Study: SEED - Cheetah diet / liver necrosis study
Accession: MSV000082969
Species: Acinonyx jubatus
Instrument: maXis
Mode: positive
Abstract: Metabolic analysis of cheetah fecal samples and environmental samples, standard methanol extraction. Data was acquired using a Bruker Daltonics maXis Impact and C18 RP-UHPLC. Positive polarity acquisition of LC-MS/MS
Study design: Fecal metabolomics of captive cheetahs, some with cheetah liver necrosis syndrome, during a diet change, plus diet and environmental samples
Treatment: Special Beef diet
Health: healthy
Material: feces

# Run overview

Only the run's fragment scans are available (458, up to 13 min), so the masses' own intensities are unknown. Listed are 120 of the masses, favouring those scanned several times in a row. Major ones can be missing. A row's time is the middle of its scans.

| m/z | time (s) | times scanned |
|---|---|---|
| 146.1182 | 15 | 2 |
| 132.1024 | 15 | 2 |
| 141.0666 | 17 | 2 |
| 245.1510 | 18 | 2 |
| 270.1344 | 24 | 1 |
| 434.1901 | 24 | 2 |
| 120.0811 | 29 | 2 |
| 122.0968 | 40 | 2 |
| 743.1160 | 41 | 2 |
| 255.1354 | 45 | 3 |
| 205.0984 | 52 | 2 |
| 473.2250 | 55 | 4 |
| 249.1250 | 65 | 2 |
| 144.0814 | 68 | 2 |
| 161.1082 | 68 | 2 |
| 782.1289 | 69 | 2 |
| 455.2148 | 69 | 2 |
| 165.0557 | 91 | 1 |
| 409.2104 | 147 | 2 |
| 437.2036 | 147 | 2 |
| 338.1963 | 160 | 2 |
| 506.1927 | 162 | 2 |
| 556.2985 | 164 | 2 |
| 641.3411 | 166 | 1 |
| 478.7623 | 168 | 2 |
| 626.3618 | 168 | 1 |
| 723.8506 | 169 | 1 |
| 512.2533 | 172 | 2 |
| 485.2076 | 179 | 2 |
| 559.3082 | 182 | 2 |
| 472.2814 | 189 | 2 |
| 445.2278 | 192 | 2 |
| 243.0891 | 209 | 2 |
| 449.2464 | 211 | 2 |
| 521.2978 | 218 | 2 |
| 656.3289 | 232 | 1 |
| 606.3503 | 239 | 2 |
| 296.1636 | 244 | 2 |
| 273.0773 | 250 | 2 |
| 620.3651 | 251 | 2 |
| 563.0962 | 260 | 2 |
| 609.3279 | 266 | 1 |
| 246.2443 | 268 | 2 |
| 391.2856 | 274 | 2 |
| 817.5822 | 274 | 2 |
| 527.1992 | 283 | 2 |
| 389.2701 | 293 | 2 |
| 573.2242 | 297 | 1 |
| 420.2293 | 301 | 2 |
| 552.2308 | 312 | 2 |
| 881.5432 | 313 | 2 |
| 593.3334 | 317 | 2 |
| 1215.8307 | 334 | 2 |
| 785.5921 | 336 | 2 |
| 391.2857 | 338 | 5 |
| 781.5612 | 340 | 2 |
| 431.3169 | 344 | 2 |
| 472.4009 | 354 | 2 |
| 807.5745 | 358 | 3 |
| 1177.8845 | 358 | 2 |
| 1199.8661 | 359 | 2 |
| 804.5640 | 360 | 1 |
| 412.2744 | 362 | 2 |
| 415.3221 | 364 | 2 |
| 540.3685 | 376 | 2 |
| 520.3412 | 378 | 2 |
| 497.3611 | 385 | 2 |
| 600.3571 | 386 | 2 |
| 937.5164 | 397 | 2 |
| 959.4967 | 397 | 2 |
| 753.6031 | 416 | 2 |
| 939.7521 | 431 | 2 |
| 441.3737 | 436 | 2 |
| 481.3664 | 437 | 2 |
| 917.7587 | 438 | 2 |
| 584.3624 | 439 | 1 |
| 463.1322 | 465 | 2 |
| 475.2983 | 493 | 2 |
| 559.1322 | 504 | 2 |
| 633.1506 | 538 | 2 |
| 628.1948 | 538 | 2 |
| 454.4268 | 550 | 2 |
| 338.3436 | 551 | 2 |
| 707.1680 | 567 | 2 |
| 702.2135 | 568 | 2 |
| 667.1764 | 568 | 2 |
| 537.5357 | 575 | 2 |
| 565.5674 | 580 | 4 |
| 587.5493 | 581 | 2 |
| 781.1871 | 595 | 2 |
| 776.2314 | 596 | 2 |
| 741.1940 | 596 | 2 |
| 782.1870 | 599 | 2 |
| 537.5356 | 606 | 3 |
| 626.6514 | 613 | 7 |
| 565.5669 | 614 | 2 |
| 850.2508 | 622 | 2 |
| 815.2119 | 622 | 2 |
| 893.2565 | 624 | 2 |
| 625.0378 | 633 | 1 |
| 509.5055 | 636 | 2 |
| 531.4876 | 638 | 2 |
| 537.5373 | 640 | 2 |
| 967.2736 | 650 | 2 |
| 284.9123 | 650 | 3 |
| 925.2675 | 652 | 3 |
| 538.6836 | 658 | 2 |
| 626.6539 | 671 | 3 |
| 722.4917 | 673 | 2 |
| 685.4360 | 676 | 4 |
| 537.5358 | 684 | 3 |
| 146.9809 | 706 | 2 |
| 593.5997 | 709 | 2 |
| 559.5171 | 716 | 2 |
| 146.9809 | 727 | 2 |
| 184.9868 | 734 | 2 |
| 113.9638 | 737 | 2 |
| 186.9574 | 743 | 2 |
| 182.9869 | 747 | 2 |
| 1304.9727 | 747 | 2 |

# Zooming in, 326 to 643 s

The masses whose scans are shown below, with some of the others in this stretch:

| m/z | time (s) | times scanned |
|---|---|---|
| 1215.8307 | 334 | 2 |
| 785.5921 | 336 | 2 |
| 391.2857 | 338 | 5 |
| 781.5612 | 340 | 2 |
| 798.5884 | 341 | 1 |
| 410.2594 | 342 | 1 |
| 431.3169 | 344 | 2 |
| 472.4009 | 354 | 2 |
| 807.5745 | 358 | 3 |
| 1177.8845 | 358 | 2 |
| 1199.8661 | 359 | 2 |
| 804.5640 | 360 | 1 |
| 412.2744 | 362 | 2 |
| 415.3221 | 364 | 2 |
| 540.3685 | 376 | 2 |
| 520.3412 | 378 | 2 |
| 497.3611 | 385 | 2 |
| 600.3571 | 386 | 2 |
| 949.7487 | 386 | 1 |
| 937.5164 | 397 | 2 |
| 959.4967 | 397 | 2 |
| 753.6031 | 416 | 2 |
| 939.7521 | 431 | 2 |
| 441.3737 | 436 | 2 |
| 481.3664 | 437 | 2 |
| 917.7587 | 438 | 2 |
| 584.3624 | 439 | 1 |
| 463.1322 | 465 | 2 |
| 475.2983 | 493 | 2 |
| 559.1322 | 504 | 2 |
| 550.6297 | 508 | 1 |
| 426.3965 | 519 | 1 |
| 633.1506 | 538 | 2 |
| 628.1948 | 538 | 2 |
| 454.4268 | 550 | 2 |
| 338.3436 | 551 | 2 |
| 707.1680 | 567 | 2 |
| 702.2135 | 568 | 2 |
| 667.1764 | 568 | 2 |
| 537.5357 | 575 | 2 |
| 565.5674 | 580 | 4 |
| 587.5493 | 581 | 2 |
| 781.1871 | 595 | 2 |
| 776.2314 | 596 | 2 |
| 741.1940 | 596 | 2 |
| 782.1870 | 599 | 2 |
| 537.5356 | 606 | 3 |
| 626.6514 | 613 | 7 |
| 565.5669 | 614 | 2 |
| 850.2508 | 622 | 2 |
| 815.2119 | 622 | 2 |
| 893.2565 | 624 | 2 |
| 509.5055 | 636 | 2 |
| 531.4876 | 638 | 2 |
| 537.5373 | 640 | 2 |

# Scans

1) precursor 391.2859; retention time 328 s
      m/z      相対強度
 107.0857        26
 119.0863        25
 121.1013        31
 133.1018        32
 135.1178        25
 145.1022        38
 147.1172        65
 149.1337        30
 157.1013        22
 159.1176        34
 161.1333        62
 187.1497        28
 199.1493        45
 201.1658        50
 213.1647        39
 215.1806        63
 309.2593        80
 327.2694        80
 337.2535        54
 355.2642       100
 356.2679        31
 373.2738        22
12-Ketolithocholic acid, C24H38O4, [M+H]+, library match (level 2). SMILES CC(CCC(=O)O)C1CCC2C3CCC4CC(O)CCC4(C)C3CC(=O)C12C. Class: Steroids and steroid derivatives.
Peaks:
373.2738 = C24H37O3+ loss of H2O
355.2642 = C24H35O2+ loss of 2 H2O
337.2535 = C24H33O+ loss of 3 H2O
327.2694 = C23H35O+ loss of CH2O2 + H2O
309.2593 = C23H33+
215.1806 = C16H23+
213.1647 = C16H21+
201.1658 = C15H21+
199.1493 = C15H19+
187.1497 = C14H19+
161.1333 = C12H17+
159.1176 = C12H15+
157.1013 = C12H13+
149.1337 = C11H17+
147.1172 = C11H15+
145.1022 = C11H13+
135.1178 = C10H15+
133.1018 = C10H13+
121.1013 = C9H13+
119.0863 = C9H11+
107.0857 = C8H11+

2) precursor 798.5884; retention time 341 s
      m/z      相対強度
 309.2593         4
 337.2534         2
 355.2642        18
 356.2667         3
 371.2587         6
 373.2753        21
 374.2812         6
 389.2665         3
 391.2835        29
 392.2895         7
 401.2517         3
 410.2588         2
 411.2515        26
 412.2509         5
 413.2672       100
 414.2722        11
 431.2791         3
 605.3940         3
This mass peaks at the same time as that of scan 1, and the two masses fit one molecule, C24H38O4, as [M+H]+ there and [2M+NH4]+ here. That would make the ion C48H80NO8+.

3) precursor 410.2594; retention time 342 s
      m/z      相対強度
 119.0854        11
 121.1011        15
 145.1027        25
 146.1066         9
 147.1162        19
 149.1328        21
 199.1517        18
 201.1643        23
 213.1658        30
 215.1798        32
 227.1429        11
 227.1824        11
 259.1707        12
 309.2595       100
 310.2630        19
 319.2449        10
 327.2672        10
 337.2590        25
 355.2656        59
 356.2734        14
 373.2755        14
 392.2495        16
Precursor loses H2O to 392.2495. By mass alone: 149.1328 C11H17+, 145.1027 C11H13+, 121.1011 C9H13+, 119.0854 C9H11+. No confident formula. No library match.

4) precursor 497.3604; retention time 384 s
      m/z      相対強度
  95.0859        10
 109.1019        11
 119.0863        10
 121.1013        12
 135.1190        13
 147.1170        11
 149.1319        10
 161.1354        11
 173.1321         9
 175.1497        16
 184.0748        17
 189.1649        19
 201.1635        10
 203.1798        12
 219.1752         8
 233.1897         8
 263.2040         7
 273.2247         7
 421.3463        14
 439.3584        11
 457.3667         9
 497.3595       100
By mass alone: 147.1170 C11H15+, 121.1013 C9H13+, 119.0863 C9H11+, 109.1019 C8H13+, 95.0859 C7H11+. Formula candidates: C30H50NaO4+ 0.11. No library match.

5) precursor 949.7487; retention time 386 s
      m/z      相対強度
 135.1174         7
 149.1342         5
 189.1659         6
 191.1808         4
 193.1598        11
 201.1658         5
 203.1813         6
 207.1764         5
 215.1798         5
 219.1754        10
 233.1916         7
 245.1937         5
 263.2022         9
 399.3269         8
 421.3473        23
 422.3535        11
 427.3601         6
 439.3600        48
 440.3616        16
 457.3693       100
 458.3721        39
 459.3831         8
Best ion formula, uncertain: C60H101O8+. (p = 0.75).
Peaks:
459.3831 = C30H51O3+
457.3693 = C30H49O3+
439.3600 = C30H47O2+
427.3601 = C29H47O2+
421.3473 = C30H45O+
399.3269 = C27H43O2+
263.2022 = C17H27O2+
233.1916 = C16H25O+
219.1754 = C15H23O+
215.1798 = C16H23+
207.1764 = C14H23O+
203.1813 = C15H23+
201.1658 = C15H21+
193.1598 = C13H21O+
191.1808 = C14H23+
135.1174 = C10H15+

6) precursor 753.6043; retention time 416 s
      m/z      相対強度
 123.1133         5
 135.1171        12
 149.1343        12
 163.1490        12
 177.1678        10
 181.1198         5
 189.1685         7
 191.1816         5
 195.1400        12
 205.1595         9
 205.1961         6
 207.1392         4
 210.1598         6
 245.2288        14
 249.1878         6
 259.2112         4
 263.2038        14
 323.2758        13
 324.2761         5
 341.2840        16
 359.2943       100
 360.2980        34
Ion formula C48H81O6+; adduct and structure open. A better scan would help confirm this. (p = 0.94).
Peaks:
359.2943 = C24H39O2+
341.2840 = C24H37O+
323.2758 = C24H35+
245.2288 = C18H29+
207.1392 = C13H19O2+
205.1961 = C15H25+
205.1595 = C14H21O+
163.1490 = C12H19+
135.1171 = C10H15+

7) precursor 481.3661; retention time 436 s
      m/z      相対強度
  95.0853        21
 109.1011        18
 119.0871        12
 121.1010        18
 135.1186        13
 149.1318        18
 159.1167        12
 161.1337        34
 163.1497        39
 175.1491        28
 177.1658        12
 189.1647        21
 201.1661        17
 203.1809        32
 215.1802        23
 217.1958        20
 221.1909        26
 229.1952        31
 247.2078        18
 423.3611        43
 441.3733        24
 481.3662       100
Likely formula C30H50O3 ([M+Na]+, ion C30H50NaO3+). (p = 0.86).
Peaks:
481.3662 = C30H50NaO3+ precursor
247.2078 = C17H27O+
229.1952 = C17H25+
221.1909 = C15H25O+
217.1958 = C16H25+
215.1802 = C16H23+
203.1809 = C15H23+
189.1647 = C14H21+
175.1491 = C13H19+
163.1497 = C12H19+
161.1337 = C12H17+
159.1167 = C12H15+
121.1010 = C9H13+
109.1011 = C8H13+
95.0853 = C7H11+

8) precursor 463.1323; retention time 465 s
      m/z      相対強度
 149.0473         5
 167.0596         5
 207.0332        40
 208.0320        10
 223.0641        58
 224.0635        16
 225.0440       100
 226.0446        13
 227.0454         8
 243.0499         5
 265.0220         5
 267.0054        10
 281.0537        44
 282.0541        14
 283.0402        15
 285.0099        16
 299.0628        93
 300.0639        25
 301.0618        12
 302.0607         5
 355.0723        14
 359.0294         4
No confident formula. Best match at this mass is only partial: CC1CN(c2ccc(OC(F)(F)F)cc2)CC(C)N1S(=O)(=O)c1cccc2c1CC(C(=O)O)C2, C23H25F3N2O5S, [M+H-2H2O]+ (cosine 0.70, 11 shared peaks).

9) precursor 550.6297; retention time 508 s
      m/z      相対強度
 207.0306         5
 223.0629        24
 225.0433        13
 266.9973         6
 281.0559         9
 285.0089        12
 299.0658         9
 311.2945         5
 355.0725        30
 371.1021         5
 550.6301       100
Likely siloxane background ion. (p = 0.95)

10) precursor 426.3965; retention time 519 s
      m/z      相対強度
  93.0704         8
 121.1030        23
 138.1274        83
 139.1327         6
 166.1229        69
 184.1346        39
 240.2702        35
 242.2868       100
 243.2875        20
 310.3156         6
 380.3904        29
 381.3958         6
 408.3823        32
Likely formula C26H51NO3 ([M+H]+, ion C26H52NO3+). (p = 0.99). Likely class: Fatty Acyls.
Possible structures for C26H51NO3 [M+H]+ (probability):
CCCCCCCCCCCCCCCCNC(=O)CCCCCCCCC(=O)O (in silico): 18%
none of these: 82%
Peaks:
380.3904 = C25H50NO+ loss of CH2O2
240.2702 = C16H34N+
184.1346 = C10H18NO2+
166.1229 = C10H16NO+
138.1274 = C9H16N+
93.0704 = C7H9+

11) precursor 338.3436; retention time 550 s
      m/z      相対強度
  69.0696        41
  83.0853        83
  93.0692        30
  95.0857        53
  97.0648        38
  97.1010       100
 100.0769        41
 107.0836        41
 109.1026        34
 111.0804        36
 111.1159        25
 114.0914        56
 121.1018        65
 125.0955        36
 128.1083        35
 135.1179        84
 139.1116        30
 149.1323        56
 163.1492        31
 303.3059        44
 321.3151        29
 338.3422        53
Likely formula C22H43NO ([M+H]+, ion C22H44NO+). (p = 0.96). Likely class: Fatty Acyls.
Peaks:
338.3422 = C22H44NO+ precursor
321.3151 = C22H41O+ loss of NH3
303.3059 = C22H39+ loss of H2O + NH3
163.1492 = C12H19+
149.1323 = C11H17+
139.1116 = C9H15O+
135.1179 = C10H15+
128.1083 = C7H14NO+
121.1018 = C9H13+
114.0914 = C6H12NO+
111.0804 = C7H11O+
109.1026 = C8H13+
100.0769 = C5H10NO+
97.1010 = C7H13+
97.0648 = C6H9O+
95.0857 = C7H11+
93.0692 = C7H9+
83.0853 = C6H11+
69.0696 = C5H9+

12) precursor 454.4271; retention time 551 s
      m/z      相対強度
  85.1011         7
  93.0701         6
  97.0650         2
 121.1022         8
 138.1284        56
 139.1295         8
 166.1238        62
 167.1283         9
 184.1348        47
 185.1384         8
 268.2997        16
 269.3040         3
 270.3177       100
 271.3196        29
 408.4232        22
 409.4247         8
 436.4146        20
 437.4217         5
[M+H]+ of C28H55NO3; a weak lead is 10-(octadecylamino)-10-oxodecanoic acid, CCCCCCCCCCCCCCCCCCNC(=O)CCCCCCCCC(=O)O or something close to it. (p = 0.69).
Peaks:
436.4146 = C28H54NO2+ loss of H2O
408.4232 = C27H54NO+ loss of CH2O2
270.3177 = C18H40N+
268.2997 = C18H38N+
184.1348 = C10H18NO2+
166.1238 = C10H16NO+
138.1284 = C9H16N+
121.1022 = C9H13+
93.0701 = C7H9+
85.1011 = C6H13+

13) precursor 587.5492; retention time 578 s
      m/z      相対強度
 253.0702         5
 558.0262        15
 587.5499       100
Ion formula C36H72N2NaO2+; adduct and structure open. This ion alone may not settle the call.

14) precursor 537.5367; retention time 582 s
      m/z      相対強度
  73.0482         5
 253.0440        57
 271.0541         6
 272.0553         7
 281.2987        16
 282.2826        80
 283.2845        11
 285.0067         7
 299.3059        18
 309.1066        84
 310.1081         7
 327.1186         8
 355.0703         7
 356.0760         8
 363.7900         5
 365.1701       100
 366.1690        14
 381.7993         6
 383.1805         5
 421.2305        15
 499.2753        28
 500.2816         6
Ion formula C34H69N2O2+; adduct and structure open. Much of the strong signal is not assigned to this ion.

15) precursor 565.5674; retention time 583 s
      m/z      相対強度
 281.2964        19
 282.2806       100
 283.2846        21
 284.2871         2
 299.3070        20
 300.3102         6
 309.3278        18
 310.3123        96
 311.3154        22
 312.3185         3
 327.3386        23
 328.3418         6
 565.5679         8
[M+H]+ of C36H72N2O2; probably N-[2-(hexadecanoylamino)ethyl]octadecanamide, CCCCCCCCCCCCCCCCCC(=O)NCCNC(=O)CCCCCCCCCCCCCCC or a near isomer. (p = 0.73).
Peaks:
565.5679 = C36H73N2O2+ precursor
327.3386 = C20H43N2O+
310.3123 = C20H40NO+
309.3278 = C20H41N2+
299.3070 = C18H39N2O+
282.2806 = C18H36NO+
281.2964 = C18H37N2+

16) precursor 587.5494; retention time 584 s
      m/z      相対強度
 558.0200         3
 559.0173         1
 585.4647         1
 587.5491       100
Elutes with scan 15, and the two masses fit one molecule, C36H72N2O2, as [M+H]+ there and [M+Na]+ here. The ion is then C36H72N2NaO2+.

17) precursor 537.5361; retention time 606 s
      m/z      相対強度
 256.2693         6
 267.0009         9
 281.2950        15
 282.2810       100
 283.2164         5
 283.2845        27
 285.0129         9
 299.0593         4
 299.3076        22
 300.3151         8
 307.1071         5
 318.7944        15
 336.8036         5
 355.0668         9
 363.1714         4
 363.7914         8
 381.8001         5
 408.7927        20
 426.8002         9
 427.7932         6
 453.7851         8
[M+H]+ of C34H68N2O2; a weak lead is N-[2-(hexadecanoylamino)ethyl]hexadecanamide, CCCCCCCCCCCCCCCC(=O)NCCNC(=O)CCCCCCCCCCCCCCC or something close to it. (p = 0.63). Likely class: Fatty Acyls.
Peaks:
299.3076 = C18H39N2O+
282.2810 = C18H36NO+
281.2950 = C18H37N2+

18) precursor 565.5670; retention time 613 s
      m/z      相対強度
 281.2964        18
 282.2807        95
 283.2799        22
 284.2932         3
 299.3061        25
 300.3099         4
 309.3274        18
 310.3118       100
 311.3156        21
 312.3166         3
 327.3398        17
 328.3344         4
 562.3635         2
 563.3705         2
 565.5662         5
[M+H]+ of C36H72N2O2; probably N-[2-(hexadecanoylamino)ethyl]octadecanamide, CCCCCCCCCCCCCCCCCC(=O)NCCNC(=O)CCCCCCCCCCCCCCC or a near isomer. (p = 0.73). Likely class: Fatty Acyls.
Peaks:
565.5662 = C36H73N2O2+ precursor
327.3398 = C20H43N2O+
310.3118 = C20H40NO+
309.3274 = C20H41N2+
299.3061 = C18H39N2O+
282.2807 = C18H36NO+
281.2964 = C18H37N2+

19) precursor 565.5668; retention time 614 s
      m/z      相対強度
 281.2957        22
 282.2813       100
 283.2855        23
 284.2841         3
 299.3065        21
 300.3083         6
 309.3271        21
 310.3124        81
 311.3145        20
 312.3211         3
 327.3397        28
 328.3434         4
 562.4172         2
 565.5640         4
[M+H]+ of C36H72N2O2; probably N-[2-(hexadecanoylamino)ethyl]octadecanamide, CCCCCCCCCCCCCCCCCC(=O)NCCNC(=O)CCCCCCCCCCCCCCC or a near isomer. (p = 0.73). Likely class: Fatty Acyls.
Peaks:
565.5640 = C36H73N2O2+ precursor
327.3397 = C20H43N2O+
310.3124 = C20H40NO+
309.3271 = C20H41N2+
299.3065 = C18H39N2O+
282.2813 = C18H36NO+
281.2957 = C18H37N2+

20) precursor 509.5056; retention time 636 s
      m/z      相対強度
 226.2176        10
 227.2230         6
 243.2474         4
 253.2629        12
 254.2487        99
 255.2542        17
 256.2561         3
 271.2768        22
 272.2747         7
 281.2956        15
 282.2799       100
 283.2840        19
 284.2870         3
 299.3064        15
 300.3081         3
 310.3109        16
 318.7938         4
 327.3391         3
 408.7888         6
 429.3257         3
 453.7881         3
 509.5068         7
[M+H]+ of C32H64N2O2; a weak lead is N-[2-(tetradecanoylamino)ethyl]hexadecanamide, CCCCCCCCCCCCCCCC(=O)NCCNC(=O)CCCCCCCCCCCCC or something close to it. (p = 0.50). Likely class: Fatty Acyls.
Peaks:
509.5068 = C32H65N2O2+ precursor
310.3109 = C20H40NO+
299.3064 = C18H39N2O+
282.2799 = C18H36NO+
281.2956 = C18H37N2+
271.2768 = C16H35N2O+
254.2487 = C16H32NO+
226.2176 = C14H28NO+

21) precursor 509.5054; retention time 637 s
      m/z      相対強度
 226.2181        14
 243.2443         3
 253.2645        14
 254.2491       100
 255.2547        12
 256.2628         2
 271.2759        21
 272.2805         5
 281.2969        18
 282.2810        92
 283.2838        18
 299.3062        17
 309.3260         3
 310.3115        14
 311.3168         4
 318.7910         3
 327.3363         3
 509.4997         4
[M+H]+ of C32H64N2O2; a weak lead is N-[2-(tetradecanoylamino)ethyl]hexadecanamide, CCCCCCCCCCCCCCCC(=O)NCCNC(=O)CCCCCCCCCCCCC or something close to it. (p = 0.50). Likely class: Fatty Acyls.
Peaks:
310.3115 = C20H40NO+
299.3062 = C18H39N2O+
282.2810 = C18H36NO+
281.2969 = C18H37N2+
271.2759 = C16H35N2O+
254.2491 = C16H32NO+
253.2645 = C16H33N2+
226.2181 = C14H28NO+

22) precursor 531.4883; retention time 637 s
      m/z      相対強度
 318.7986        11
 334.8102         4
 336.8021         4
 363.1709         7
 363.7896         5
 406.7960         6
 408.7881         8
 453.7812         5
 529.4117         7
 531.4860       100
Comes out with scan 20, and together they fit one molecule, C32H64N2O2, as [M+H]+ there and [M+Na]+ here. So this ion is probably C32H64N2NaO2+.

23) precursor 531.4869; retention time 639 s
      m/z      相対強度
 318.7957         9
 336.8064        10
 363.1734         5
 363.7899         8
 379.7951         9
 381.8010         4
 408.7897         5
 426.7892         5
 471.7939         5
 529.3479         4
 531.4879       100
Appears at about the same time as scan 20, and the two masses fit one molecule, C32H64N2O2, as [M+H]+ there and [M+Na]+ here. The ion is then C32H64N2NaO2+.

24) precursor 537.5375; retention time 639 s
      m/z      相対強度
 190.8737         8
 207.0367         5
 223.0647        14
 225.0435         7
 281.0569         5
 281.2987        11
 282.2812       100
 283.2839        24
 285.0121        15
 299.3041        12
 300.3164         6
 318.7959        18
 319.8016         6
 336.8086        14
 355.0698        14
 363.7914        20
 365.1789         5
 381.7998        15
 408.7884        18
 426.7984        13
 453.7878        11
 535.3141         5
[M+H]+ of C34H68N2O2; probably N-[2-(hexadecanoylamino)ethyl]hexadecanamide, CCCCCCCCCCCCCCCC(=O)NCCNC(=O)CCCCCCCCCCCCCCC or a near isomer. Much of the strong signal is not assigned to this ion.

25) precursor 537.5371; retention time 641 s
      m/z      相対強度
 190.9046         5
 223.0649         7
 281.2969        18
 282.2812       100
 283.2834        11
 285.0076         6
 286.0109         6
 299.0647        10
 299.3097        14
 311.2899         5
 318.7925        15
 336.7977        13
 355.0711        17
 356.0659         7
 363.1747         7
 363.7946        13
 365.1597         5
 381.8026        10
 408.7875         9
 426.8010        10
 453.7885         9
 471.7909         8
Likely formula C34H68N2O2 ([M+H]+, ion C34H69N2O2+). A better scan would help confirm this. (p = 0.74).
Possible structures for C34H68N2O2 [M+H]+ (probability):
N-[2-(hexadecanoylamino)ethyl]hexadecanamide, CCCCCCCCCCCCCCCC(=O)NCCNC(=O)CCCCCCCCCCCCCCC: 28%
2-hexyl-N-[2-(2-hexyldecanoylamino)ethyl]decanamide, CCCCCCCCC(CCCCCC)C(=O)NCCNC(=O)C(CCCCCC)CCCCCCCC: 5%
none of these: 67%
Peaks:
282.2812 = C18H36NO+
281.2969 = C18H37N2+

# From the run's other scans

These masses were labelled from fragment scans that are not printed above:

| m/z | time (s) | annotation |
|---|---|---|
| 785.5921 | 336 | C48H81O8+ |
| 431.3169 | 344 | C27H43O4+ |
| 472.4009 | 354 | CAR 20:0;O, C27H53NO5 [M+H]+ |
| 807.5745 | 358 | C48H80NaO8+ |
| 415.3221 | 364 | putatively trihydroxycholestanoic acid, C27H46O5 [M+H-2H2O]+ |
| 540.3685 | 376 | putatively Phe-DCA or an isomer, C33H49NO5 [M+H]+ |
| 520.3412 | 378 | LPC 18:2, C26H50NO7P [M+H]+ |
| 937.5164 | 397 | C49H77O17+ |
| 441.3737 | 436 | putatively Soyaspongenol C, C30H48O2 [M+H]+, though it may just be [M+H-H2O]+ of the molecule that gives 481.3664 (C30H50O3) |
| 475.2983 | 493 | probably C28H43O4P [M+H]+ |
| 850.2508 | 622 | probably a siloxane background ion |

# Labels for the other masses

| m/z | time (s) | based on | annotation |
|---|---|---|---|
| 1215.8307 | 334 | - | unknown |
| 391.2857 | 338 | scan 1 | putatively 12-Ketolithocholic acid, C24H38O4 [M+H]+ |
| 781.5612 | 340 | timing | probably [2M+H]+ of the molecule that gives 391.2857 (putatively 12-Ketolithocholic acid) |
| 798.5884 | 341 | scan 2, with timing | probably [2M+NH4]+ of the molecule that gives 391.2857 (putatively 12-Ketolithocholic acid) |
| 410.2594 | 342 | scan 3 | unknown |
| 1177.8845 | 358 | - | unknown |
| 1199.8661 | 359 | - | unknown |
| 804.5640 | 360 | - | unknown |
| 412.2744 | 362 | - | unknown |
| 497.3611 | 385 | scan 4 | unknown |
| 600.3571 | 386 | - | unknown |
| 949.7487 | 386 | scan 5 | tentatively C60H101O8+ |
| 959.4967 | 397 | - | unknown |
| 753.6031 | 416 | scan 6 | probably C48H81O6+ |
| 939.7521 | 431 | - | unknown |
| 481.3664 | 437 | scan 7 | probably C30H50O3 [M+Na]+ |
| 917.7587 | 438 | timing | probably [2M+H]+ of the molecule that gives 481.3664 (C30H50O3) |
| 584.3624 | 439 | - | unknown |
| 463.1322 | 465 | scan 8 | unknown |
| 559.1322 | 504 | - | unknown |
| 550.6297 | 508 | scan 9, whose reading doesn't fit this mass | unknown |
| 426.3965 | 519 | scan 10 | probably C26H51NO3 [M+H]+ |
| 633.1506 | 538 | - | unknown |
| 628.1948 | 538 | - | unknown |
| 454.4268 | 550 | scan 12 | tentatively 10-(octadecylamino)-10-oxodecanoic acid or an isomer, C28H55NO3 [M+H]+, usually a lab contaminant |
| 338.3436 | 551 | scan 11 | probably C22H43NO [M+H]+ |
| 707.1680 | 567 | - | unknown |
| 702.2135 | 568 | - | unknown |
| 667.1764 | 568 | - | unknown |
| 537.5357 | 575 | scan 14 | probably C34H69N2O2+ (the spectrum may be mixed) |
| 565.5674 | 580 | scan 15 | likely N-[2-(hexadecanoylamino)ethyl]octadecanamide or an isomer, C36H72N2O2 [M+H]+, usually a lab contaminant |
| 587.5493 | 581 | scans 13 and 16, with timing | probably [M+Na]+ of the molecule that gives 565.5674 (likely N-[2-(hexadecanoylamino)ethyl]octadecanamide or an isomer), usually a lab contaminant |
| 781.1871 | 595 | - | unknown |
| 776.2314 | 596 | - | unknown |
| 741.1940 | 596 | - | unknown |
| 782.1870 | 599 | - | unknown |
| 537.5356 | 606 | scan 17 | tentatively N-[2-(hexadecanoylamino)ethyl]hexadecanamide or an isomer, C34H68N2O2 [M+H]+, usually a lab contaminant |
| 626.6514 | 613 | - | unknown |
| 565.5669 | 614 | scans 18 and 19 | likely N-[2-(hexadecanoylamino)ethyl]octadecanamide or an isomer, C36H72N2O2 [M+H]+, usually a lab contaminant |
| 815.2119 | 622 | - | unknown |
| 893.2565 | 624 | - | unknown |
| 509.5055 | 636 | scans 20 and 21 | tentatively N-[2-(tetradecanoylamino)ethyl]hexadecanamide or an isomer, C32H64N2O2 [M+H]+, usually a lab contaminant |
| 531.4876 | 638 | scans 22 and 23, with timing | probably [M+Na]+ of the molecule that gives 509.5055 (C32H64N2O2), usually a lab contaminant |
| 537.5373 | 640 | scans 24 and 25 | likely N-[2-(hexadecanoylamino)ethyl]hexadecanamide or an isomer, C34H68N2O2 [M+H]+ (the spectrum may be mixed), usually a lab contaminant |

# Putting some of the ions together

- At 338 s, 3 masses probably come from one molecule, putatively 12-Ketolithocholic acid (C24H38O4): 391.2857 [M+H]+, 781.5612 [2M+H]+ and 798.5884 [2M+NH4]+.
- At 437 s, 2 masses probably come from one molecule, C30H50O3: 481.3664 [M+Na]+ and 917.7587 [2M+H]+.
- At 580 s, 2 masses probably come from one molecule, likely N-[2-(hexadecanoylamino)ethyl]octadecanamide or an isomer (C36H72N2O2), usually a lab contaminant: 565.5674 [M+H]+ and 587.5493 [M+Na]+.
- At 636 s, 2 masses probably come from one molecule, tentatively N-[2-(tetradecanoylamino)ethyl]hexadecanamide or an isomer (C32H64N2O2), usually a lab contaminant: 509.5055 [M+H]+ and 531.4876 [M+Na]+.